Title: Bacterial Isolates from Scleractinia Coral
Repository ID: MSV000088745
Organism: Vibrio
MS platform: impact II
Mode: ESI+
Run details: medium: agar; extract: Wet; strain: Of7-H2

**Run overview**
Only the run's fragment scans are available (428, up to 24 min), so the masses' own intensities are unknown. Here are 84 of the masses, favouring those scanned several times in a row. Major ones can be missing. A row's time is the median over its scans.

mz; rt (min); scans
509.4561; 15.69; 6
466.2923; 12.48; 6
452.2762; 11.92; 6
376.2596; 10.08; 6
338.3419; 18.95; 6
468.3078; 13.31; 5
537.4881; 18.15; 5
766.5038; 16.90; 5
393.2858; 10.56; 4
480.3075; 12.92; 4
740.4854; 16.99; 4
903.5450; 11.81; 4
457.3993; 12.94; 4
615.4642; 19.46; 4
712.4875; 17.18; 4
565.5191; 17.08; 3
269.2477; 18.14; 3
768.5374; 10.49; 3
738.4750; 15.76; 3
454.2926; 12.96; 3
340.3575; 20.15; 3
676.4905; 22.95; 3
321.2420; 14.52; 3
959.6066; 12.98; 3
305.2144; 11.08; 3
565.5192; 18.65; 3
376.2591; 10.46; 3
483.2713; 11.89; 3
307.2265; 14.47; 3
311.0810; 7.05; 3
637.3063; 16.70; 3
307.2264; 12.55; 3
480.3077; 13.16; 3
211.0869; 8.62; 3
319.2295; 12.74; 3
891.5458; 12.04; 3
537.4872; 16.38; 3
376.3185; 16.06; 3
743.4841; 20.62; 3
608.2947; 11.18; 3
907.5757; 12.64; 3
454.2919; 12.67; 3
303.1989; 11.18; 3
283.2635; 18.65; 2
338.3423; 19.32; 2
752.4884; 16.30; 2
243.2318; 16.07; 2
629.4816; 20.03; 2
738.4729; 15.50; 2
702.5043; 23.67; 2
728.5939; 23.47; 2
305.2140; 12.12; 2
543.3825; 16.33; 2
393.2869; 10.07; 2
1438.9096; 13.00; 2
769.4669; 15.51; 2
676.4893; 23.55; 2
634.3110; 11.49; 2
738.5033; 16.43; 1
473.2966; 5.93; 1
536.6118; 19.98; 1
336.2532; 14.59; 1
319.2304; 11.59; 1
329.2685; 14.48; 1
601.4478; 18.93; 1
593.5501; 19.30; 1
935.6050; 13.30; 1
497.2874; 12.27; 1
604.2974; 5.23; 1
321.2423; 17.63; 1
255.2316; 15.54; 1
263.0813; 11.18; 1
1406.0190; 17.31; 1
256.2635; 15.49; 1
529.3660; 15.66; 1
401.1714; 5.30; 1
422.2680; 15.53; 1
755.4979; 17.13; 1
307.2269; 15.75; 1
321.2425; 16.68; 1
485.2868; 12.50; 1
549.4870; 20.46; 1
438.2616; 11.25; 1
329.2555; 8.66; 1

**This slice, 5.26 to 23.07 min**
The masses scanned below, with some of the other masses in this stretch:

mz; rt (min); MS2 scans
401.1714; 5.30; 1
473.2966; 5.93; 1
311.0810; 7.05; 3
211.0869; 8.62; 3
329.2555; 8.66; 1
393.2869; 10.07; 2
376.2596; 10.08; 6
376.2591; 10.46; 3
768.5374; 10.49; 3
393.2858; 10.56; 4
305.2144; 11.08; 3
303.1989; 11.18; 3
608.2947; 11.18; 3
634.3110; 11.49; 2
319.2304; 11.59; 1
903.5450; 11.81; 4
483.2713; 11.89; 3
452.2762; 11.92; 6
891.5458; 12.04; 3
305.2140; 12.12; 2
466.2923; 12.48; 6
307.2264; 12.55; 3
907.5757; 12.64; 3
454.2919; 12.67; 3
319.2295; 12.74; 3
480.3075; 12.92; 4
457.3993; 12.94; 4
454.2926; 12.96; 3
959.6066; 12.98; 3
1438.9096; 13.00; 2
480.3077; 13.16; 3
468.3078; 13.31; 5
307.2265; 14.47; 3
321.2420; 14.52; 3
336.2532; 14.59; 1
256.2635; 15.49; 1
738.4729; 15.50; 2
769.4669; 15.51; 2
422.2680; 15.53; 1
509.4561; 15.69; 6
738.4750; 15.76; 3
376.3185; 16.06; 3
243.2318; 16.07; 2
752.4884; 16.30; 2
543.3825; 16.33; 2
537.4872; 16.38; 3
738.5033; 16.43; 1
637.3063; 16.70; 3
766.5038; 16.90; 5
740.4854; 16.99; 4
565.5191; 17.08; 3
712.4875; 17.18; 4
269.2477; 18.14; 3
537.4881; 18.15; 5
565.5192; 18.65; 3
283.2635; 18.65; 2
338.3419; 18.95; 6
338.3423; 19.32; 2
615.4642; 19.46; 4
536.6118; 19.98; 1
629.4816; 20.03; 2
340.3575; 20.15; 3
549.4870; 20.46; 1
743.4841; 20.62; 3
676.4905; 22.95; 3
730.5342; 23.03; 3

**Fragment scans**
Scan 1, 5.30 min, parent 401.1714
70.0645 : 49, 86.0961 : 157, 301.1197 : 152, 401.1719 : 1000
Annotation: Likely formula C16H30N2O6S ([M+Na]+, ion C16H30N2NaO6S+). Another ion of the same compound would help confirm this. Estimated probability 0.88.
Fragment ions:
  401.1719 precursor
  301.1197 C11H22N2NaO4S+
  86.0961 C5H12N+
  70.0645 C4H8N+

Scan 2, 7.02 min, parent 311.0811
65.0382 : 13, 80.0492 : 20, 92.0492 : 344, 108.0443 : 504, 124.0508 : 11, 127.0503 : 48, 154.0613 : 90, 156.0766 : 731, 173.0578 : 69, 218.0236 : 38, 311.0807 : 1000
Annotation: [M+H]+, C12H14N4O4S, COc1cc(NS(=O)(=O)c2ccc(N)cc2)nc(OC)n1, Sulfadimethoxine [level 2]. (Benzene and substituted derivatives).
Fragment ions:
  311.0807 precursor
  218.0236 C6H8N3O4S+ (piece *S(=O)(=O)Nc1cc(OC)nc(OC)n1)
  156.0766 C6H10N3O2+ (piece *Nc1cc(OC)nc(OC)n1)
  154.0613 C6H8N3O2+ (piece *Nc1cc(OC)nc(OC)n1)
  127.0503 C5H7N2O2+
  124.0508 C5H6N3O+
  108.0443 C6H6NO+
  92.0492 C6H6N+ (piece *c1ccc(N)cc1)
  80.0492 C5H6N+
  65.0382 C5H5+

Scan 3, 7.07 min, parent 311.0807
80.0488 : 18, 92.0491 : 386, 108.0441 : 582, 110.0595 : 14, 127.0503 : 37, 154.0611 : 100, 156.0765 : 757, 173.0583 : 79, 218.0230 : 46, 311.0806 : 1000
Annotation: [M+H]+, C12H14N4O4S, COc1cc(NS(=O)(=O)c2ccc(N)cc2)nc(OC)n1, Sulfadimethoxine [level 2]. Belongs to Benzene and substituted derivatives.
Fragment ions:
  311.0806 precursor
  218.0230 C6H8N3O4S+ (piece *S(=O)(=O)Nc1cc(OC)nc(OC)n1)
  173.0583 C9H7N3O+•
  156.0765 C6H10N3O2+ (piece *Nc1cc(OC)nc(OC)n1)
  154.0611 C6H8N3O2+ (piece *Nc1cc(OC)nc(OC)n1)
  127.0503 C5H7N2O2+
  108.0441 C6H6NO+
  92.0491 C6H6N+ (piece *c1ccc(N)cc1)
  80.0488 C5H6N+

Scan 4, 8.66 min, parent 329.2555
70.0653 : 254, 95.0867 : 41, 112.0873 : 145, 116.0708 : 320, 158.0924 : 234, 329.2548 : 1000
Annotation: Best ion formula, uncertain: C16H33N4O3+. Estimated probability 0.63. Class: Carboxylic acids and derivatives.
Fragment ions:
  329.2548 precursor
  158.0924 C6H12N3O2+
  116.0708 C5H10NO2+
  112.0873 C5H10N3+
  70.0653 C4H8N+

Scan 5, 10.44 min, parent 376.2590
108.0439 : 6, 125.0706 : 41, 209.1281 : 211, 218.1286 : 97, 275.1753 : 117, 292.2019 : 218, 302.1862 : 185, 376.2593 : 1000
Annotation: The ion is C21H34N3O3+. Estimated probability 0.94. Class: Benzene and substituted derivatives.
Fragment ions:
  376.2593 precursor
  302.1862 C17H24N3O2+ loss of C4H10O
  292.2019 C16H26N3O2+ loss of C5H8O
  275.1753 C16H23N2O2+
  218.1286 C12H16N3O+
  209.1281 C11H17N2O2+
  125.0706 C6H9N2O+

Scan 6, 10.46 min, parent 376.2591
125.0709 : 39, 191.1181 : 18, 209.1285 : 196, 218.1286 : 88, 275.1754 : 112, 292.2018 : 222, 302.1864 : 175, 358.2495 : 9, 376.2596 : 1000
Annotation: The ion is C21H34N3O3+. Estimated probability 0.94. Class: Benzene and substituted derivatives.
Fragment ions:
  376.2596 precursor
  302.1864 C17H24N3O2+ loss of C4H10O
  292.2018 C16H26N3O2+ loss of C5H8O
  275.1754 C16H23N2O2+
  218.1286 C12H16N3O+
  209.1285 C11H17N2O2+
  191.1181 C11H15N2O+
  125.0709 C6H9N2O+

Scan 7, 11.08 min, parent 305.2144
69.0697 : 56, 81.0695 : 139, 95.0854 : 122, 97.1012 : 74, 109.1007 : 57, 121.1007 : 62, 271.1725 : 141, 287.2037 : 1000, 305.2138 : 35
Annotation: Likely formula C16H32O3S ([M+H]+, ion C16H33O3S+). Estimated probability 0.70.
Fragment ions:
  305.2138 precursor
  287.2037 C16H31O2S+ loss of H2O
  271.1725 C15H27O2S+
  109.1007 C8H13+
  97.1012 C7H13+
  95.0854 C7H11+
  81.0695 C6H9+
  69.0697 C5H9+

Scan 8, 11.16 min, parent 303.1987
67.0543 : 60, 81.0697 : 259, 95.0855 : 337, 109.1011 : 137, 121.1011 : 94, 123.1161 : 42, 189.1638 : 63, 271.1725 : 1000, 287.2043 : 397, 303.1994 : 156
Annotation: The ion is best explained as C16H31O3S+.
Fragment ions:
  303.1994 precursor
  271.1725 C15H27O2S+ loss of CH4O
  189.1638 C14H21+
  123.1161 C9H15+
  109.1011 C8H13+
  95.0855 C7H11+
  81.0697 C6H9+
  67.0543 C5H7+

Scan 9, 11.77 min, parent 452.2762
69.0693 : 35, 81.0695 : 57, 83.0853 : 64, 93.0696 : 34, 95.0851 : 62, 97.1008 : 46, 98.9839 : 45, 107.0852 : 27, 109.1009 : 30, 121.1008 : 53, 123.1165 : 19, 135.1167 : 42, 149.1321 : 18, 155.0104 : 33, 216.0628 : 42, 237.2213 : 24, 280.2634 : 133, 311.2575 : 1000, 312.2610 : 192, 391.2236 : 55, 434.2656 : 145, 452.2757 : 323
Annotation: LPE 16:1, C21H42NO7P, [M+H]+; lysophosphatidylethanolamine by its class-specific fragments.
Fragment ions:
  452.2757 precursor
  434.2656 C21H41NO6P+ loss of H2O
  391.2236 C19H36O6P+ loss of C2H7NO
  311.2575 C19H35O3+
  280.2634 C18H34NO+
  216.0628 C5H15NO6P+
  98.9839 H4O4P+
  97.1008 C7H13+
  95.0851 C7H11+
  83.0853 C6H11+
  81.0695 C6H9+

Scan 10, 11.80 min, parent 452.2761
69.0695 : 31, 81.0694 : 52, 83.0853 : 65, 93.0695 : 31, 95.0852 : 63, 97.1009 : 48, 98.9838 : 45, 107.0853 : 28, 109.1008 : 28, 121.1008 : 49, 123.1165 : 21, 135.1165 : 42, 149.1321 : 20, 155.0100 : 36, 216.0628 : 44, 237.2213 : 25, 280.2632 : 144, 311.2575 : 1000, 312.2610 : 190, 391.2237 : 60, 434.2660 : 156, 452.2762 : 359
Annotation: lysophosphatidylethanolamine; LPE 16:1; C21H42NO7P; [M+H]+.
Fragment ions:
  452.2762 precursor
  434.2660 C21H41NO6P+ loss of H2O
  391.2237 C19H36O6P+ loss of C2H7NO
  311.2575 C19H35O3+
  280.2632 C18H34NO+
  216.0628 C5H15NO6P+
  98.9838 H4O4P+
  97.1009 C7H13+
  95.0852 C7H11+
  83.0853 C6H11+
  81.0694 C6H9+

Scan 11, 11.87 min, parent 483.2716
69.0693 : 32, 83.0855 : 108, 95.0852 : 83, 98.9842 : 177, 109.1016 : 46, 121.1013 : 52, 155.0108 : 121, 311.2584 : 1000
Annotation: Likely formula C22H43O9P ([M+H]+, ion C22H44O9P+). Estimated probability 0.96. Class: Glycerophospholipids.
Fragment ions:
  311.2584 C19H35O3+
  155.0108 C3H8O5P+
  109.1016 C8H13+
  98.9842 H4O4P+
  95.0852 C7H11+
  83.0855 C6H11+

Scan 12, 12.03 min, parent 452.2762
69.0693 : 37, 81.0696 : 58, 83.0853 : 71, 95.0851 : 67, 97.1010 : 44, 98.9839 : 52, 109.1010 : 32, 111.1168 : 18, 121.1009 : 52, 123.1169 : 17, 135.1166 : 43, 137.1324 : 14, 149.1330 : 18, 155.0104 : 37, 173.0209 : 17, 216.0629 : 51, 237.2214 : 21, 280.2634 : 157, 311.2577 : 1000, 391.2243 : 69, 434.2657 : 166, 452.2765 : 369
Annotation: Level 3: LPE 16:1 | C21H42NO7P | [M+H]+.
Fragment ions:
  452.2765 precursor
  434.2657 C21H41NO6P+ loss of H2O
  391.2243 C19H36O6P+ loss of C2H7NO
  311.2577 C19H35O3+
  280.2634 C18H34NO+
  216.0629 C5H15NO6P+
  98.9839 H4O4P+
  97.1010 C7H13+
  95.0851 C7H11+
  83.0853 C6H11+
  81.0696 C6H9+

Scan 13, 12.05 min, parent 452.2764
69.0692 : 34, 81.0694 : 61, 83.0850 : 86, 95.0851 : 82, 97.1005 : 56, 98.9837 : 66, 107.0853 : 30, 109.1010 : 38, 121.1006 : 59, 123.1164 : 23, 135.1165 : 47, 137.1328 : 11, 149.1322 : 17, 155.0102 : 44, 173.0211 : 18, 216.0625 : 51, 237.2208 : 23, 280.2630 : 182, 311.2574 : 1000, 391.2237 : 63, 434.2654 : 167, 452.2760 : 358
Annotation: Level 3: LPE 16:1 | C21H42NO7P | [M+H]+.
Fragment ions:
  452.2760 precursor
  434.2654 C21H41NO6P+ loss of H2O
  391.2237 C19H36O6P+ loss of C2H7NO
  311.2574 C19H35O3+
  280.2630 C18H34NO+
  216.0625 C5H15NO6P+
  155.0102 C3H8O5P+
  98.9837 H4O4P+
  97.1005 C7H13+
  95.0851 C7H11+
  83.0850 C6H11+
  81.0694 C6H9+

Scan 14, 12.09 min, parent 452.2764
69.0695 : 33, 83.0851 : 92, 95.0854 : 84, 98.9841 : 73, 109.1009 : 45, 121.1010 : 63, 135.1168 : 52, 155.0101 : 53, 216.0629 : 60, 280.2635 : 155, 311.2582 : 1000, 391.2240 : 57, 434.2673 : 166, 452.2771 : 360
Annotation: Level 3: LPE 16:1 | C21H42NO7P | [M+H]+.
Fragment ions:
  452.2771 precursor
  434.2673 C21H41NO6P+ loss of H2O
  391.2240 C19H36O6P+ loss of C2H7NO
  311.2582 C19H35O3+
  280.2635 C18H34NO+
  216.0629 C5H15NO6P+
  155.0101 C3H8O5P+
  109.1009 C8H13+
  98.9841 H4O4P+
  95.0854 C7H11+
  83.0851 C6H11+

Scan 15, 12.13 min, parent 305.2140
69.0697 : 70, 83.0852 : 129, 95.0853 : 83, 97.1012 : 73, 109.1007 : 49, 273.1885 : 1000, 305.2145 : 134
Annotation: Ion C16H33O3S+; neutral C16H32O3S, RDBE 1; structure open.
Fragment ions:
  305.2145 precursor
  273.1885 C15H29O2S+ loss of CH4O
  109.1007 C8H13+
  97.1012 C7H13+
  95.0853 C7H11+
  83.0852 C6H11+
  69.0697 C5H9+

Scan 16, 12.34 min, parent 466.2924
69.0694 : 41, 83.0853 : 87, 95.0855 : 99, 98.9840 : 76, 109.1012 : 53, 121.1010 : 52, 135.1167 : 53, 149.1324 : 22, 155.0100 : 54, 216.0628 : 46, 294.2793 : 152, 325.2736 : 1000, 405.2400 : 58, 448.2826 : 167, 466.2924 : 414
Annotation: [M+H]+ of LPE 17:1, C22H44NO7P (rule-based lipid annotation).
Fragment ions:
  466.2924 precursor
  448.2826 C22H43NO6P+ loss of H2O
  405.2400 C20H38O6P+ loss of C2H7NO
  325.2736 C20H37O3+
  294.2793 C19H36NO+
  216.0628 C5H15NO6P+
  155.0100 C3H8O5P+
  109.1012 C8H13+
  98.9840 H4O4P+
  95.0855 C7H11+
  83.0853 C6H11+
  69.0694 C5H9+

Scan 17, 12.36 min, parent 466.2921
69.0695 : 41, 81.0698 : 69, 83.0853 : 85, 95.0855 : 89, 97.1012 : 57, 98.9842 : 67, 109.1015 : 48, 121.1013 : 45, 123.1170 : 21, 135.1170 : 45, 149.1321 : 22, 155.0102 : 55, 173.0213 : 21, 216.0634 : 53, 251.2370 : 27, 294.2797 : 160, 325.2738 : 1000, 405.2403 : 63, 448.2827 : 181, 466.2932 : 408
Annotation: Level 3: LPE 17:1 | C22H44NO7P | [M+H]+.
Fragment ions:
  466.2932 precursor
  448.2827 C22H43NO6P+ loss of H2O
  405.2403 C20H38O6P+ loss of C2H7NO
  325.2738 C20H37O3+
  294.2797 C19H36NO+
  216.0634 C5H15NO6P+
  155.0102 C3H8O5P+
  109.1015 C8H13+
  98.9842 H4O4P+
  97.1012 C7H13+
  95.0855 C7H11+
  83.0853 C6H11+
  81.0698 C6H9+
  69.0695 C5H9+

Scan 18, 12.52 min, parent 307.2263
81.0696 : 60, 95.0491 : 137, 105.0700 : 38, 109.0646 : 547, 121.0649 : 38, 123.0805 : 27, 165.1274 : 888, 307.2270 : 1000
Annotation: The ion is C19H31O3+. Estimated probability 1.00.
Fragment ions:
  307.2270 precursor
  165.1274 C11H17O+
  121.0649 C8H9O+
  109.0646 C7H9O+
  105.0700 C8H9+
  95.0491 C6H7O+
  81.0696 C6H9+

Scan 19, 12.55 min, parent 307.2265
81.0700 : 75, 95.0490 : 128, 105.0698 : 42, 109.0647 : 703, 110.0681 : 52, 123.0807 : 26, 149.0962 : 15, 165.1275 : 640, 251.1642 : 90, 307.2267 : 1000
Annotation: The ion is C19H31O3+. Estimated probability 1.00.
Fragment ions:
  307.2267 precursor
  251.1642 C15H23O3+ loss of C4H8
  165.1275 C11H17O+
  109.0647 C7H9O+
  105.0698 C8H9+
  95.0490 C6H7O+
  81.0700 C6H9+

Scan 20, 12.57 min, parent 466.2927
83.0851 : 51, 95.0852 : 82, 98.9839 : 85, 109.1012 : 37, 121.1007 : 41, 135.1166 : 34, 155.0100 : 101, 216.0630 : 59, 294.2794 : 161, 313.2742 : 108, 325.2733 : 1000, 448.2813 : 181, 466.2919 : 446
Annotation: lysophosphatidylethanolamine; LPE 17:1; C22H44NO7P; [M+H]+. The chain is known only by its carbons and double bonds.
Fragment ions:
  466.2919 precursor
  448.2813 C22H43NO6P+ loss of H2O
  325.2733 C20H37O3+
  313.2742 C19H37O3+
  294.2794 C19H36NO+
  216.0630 C5H15NO6P+
  155.0100 C3H8O5P+
  98.9839 H4O4P+
  95.0852 C7H11+
  83.0851 C6H11+

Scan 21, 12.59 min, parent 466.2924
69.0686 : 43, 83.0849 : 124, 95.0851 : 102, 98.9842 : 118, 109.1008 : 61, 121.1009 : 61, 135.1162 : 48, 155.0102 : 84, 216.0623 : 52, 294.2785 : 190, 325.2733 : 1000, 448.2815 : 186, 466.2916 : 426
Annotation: [M+H]+ of LPE 17:1, C22H44NO7P (rule-based lipid annotation).
Fragment ions:
  466.2916 precursor
  448.2815 C22H43NO6P+ loss of H2O
  325.2733 C20H37O3+
  294.2785 C19H36NO+
  216.0623 C5H15NO6P+
  155.0102 C3H8O5P+
  109.1008 C8H13+
  98.9842 H4O4P+
  95.0851 C7H11+
  83.0849 C6H11+

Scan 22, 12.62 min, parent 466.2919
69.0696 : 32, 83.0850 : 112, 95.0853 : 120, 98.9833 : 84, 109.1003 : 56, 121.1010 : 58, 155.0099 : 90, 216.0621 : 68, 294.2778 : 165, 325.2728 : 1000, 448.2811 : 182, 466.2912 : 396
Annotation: Lipid: LPE 17:1 (C22H44NO7P, [M+H]+).
Fragment ions:
  466.2912 precursor
  448.2811 C22H43NO6P+ loss of H2O
  325.2728 C20H37O3+
  294.2778 C19H36NO+
  216.0621 C5H15NO6P+
  155.0099 C3H8O5P+
  109.1003 C8H13+
  98.9833 H4O4P+
  95.0853 C7H11+
  83.0850 C6H11+

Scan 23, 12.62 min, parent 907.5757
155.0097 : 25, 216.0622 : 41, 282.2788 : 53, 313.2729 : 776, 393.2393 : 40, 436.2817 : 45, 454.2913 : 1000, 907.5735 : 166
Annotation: The ion is C42H89N2O14P2+. Estimated probability 0.99. Class: Glycerophospholipids.
Fragment ions:
  907.5735 precursor
  454.2913 C21H45NO7P+
  436.2817 C21H43NO6P+
  313.2729 C19H37O3+
  282.2788 C18H36NO+
  216.0622 C5H15NO6P+

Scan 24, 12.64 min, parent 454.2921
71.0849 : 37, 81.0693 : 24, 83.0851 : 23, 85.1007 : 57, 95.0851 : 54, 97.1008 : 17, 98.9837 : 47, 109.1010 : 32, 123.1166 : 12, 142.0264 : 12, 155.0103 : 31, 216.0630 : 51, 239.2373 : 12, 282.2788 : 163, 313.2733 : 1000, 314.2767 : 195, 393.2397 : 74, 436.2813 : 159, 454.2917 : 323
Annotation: lysophosphatidylethanolamine; LPE 16:0; C21H44NO7P; [M+H]+.
Fragment ions:
  454.2917 precursor
  436.2813 C21H43NO6P+ loss of H2O
  393.2397 C19H38O6P+ loss of C2H7NO
  313.2733 C19H37O3+
  282.2788 C18H36NO+
  216.0630 C5H15NO6P+
  98.9837 H4O4P+
  95.0851 C7H11+
  85.1007 C6H13+

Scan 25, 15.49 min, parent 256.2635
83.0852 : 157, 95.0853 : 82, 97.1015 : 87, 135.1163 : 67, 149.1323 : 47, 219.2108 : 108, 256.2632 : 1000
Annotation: The ion is C16H34NO+. Estimated probability 0.96.
Fragment ions:
  256.2632 precursor
  97.1015 C7H13+
  95.0853 C7H11+
  83.0852 C6H11+

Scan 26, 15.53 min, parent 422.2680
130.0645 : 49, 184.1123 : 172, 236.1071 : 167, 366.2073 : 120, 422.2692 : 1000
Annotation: Best ion formula, uncertain: C27H36NO3+. Estimated probability 0.59.
Possible structures for C27H35NO3 [M+H]+ (probability):
  CC1(C)OC23CCC4(C)C(O)(CCC5Cc6c([nH]c7ccccc67)C54C)C2CCC1O3 (0.05)
  CC(C)(O)C1CC2OC23C(CCC2(C)C3CCC3Cc4c([nH]c5ccccc45)C32C)O1 (0.03)
  CC1C(C(C)(C)O)OC2CCC3(C)C(CC4Cc5c([nH]c6ccccc56)C43C)C23OC13 (0.03)
  beta-PC-M6, CC(C)(O)C1OC2CCC3(C)C(CCC4Cc5c([nH]c6ccccc56)C43C)C2=CC1O (0.03)
  other (0.86)
Fragment ions:
  422.2692 precursor
  366.2073 C23H28NO3+ loss of C4H8
  236.1071 C16H14NO+
  184.1123 C13H14N+
  130.0645 C9H8N+

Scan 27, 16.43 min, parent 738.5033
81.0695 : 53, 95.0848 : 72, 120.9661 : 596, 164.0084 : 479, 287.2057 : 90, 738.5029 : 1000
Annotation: The ion is C39H74NNaO8P+.

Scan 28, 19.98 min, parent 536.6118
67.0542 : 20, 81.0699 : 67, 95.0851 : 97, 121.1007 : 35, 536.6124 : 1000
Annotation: The ion is C37H78N+.

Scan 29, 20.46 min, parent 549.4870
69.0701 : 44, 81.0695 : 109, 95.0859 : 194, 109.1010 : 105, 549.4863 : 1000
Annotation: Best ion formula, uncertain: C35H65O4+. Estimated probability 0.53.
Fragment ions:
  549.4863 precursor
  109.1010 C8H13+
  95.0859 C7H11+
  81.0695 C6H9+
  69.0701 C5H9+

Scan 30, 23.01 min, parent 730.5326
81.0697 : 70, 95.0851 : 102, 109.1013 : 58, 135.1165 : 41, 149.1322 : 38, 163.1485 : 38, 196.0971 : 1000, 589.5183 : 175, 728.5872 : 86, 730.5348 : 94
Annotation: Likely formula C40H76NO8P ([M+H]+, ion C40H77NO8P+). Estimated probability 0.81. Class: Glycerophospholipids.
Fragment ions:
  730.5348 precursor
  589.5183 C38H69O4+
  196.0971 C10H14NO3+
  109.1013 C8H13+
  95.0851 C7H11+
  81.0697 C6H9+

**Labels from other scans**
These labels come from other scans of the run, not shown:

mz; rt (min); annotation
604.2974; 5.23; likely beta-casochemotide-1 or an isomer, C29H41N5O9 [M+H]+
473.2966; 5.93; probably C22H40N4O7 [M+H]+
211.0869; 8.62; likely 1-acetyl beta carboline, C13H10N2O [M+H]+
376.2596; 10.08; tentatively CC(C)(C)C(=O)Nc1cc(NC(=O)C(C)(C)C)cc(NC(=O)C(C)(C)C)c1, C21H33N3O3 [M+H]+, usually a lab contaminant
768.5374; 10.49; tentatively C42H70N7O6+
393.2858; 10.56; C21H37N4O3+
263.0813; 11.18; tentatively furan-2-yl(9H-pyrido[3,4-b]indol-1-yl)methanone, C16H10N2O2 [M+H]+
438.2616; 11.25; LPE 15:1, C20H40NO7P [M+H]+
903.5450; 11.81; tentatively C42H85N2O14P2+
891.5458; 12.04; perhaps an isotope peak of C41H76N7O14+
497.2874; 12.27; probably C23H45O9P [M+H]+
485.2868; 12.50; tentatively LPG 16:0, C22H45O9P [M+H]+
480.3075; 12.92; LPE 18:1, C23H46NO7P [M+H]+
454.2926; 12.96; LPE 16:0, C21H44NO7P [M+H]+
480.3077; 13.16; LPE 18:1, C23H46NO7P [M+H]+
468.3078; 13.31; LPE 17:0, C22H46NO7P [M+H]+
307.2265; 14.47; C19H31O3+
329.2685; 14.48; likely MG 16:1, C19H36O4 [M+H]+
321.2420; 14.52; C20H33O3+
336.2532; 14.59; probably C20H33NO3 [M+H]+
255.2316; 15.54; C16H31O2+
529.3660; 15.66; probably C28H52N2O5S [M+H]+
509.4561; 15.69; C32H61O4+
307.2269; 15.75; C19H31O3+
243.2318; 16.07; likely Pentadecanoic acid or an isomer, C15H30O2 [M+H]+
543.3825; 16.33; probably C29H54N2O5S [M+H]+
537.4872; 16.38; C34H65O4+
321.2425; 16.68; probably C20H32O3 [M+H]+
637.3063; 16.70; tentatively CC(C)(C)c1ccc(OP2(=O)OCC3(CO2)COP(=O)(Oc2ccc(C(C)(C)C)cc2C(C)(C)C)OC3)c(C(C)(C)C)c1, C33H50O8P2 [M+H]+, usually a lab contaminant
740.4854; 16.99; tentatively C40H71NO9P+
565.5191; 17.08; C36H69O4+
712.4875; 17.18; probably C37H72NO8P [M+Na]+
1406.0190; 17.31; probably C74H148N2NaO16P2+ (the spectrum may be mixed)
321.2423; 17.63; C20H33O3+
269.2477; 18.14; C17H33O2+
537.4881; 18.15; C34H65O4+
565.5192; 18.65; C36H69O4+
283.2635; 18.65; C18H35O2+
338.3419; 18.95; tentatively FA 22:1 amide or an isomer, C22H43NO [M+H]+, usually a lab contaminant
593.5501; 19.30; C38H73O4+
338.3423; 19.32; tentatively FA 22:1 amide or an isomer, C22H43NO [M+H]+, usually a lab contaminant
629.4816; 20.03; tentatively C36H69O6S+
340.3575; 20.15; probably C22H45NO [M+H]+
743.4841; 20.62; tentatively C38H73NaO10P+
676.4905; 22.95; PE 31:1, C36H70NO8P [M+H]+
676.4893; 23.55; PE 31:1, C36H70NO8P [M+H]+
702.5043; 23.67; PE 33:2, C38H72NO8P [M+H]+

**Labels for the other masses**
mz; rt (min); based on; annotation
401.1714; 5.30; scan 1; probably C16H30N2O6S [M+Na]+
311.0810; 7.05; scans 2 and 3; putatively Sulfadimethoxine, C12H14N4O4S [M+H]+, often an added standard
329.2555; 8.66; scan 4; tentatively C16H33N4O3+
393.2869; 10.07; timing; probably [M+NH4]+ of the molecule that gives 376.2596 (C21H33N3O3), usually a lab contaminant
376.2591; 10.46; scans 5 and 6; C21H34N3O3+
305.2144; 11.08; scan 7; probably C16H32O3S [M+H]+
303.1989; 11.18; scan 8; C16H31O3S+
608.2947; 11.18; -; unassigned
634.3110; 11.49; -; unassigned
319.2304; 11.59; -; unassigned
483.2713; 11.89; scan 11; probably C22H43O9P [M+H]+
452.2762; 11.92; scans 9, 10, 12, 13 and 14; LPE 16:1, C21H42NO7P [M+H]+
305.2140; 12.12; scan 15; C16H33O3S+
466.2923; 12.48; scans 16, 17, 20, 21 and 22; LPE 17:1, C22H44NO7P [M+H]+
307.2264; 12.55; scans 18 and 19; C19H31O3+
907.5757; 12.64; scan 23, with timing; probably [2M+H]+ of the molecule that gives 454.2919 (LPE 16:0)
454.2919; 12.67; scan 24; LPE 16:0, C21H44NO7P [M+H]+
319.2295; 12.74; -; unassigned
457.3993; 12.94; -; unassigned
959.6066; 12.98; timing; probably [2M+H]+ of the molecule that gives 480.3075 (LPE 18:1)
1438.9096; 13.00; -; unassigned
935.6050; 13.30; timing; probably [2M+H]+ of the molecule that gives 468.3078 (LPE 17:0)
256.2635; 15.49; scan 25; C16H34NO+
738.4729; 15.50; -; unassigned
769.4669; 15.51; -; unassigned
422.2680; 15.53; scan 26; tentatively C27H36NO3+
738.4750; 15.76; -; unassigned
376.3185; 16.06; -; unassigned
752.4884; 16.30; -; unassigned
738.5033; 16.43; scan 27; probably C39H74NNaO8P+
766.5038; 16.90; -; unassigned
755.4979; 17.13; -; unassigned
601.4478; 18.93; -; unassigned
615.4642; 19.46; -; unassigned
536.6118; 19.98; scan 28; probably C37H78N+
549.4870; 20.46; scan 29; tentatively C35H65O4+
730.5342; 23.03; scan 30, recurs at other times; probably C40H76NO8P [M+H]+ (perhaps background, or a peak's tail)
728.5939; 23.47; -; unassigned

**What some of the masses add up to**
- At 10.08 min, 2 masses probably come from one molecule, tentatively CC(C)(C)C(=O)Nc1cc(NC(=O)C(C)(C)C)cc(NC(=O)C(C)(C)C)c1 (C21H33N3O3), usually a lab contaminant: 376.2596 [M+H]+ and 393.2869 [M+NH4]+.
- At 12.67 min, 2 masses probably come from one molecule, LPE 16:0 (C21H44NO7P): 454.2919 [M+H]+ and 907.5757 [2M+H]+.
- At 12.92 min, 2 masses probably come from one molecule, LPE 18:1 (C23H46NO7P): 480.3075 [M+H]+ and 959.6066 [2M+H]+.
- At 13.31 min, 2 masses probably come from one molecule, LPE 17:0 (C22H46NO7P): 468.3078 [M+H]+ and 935.6050 [2M+H]+.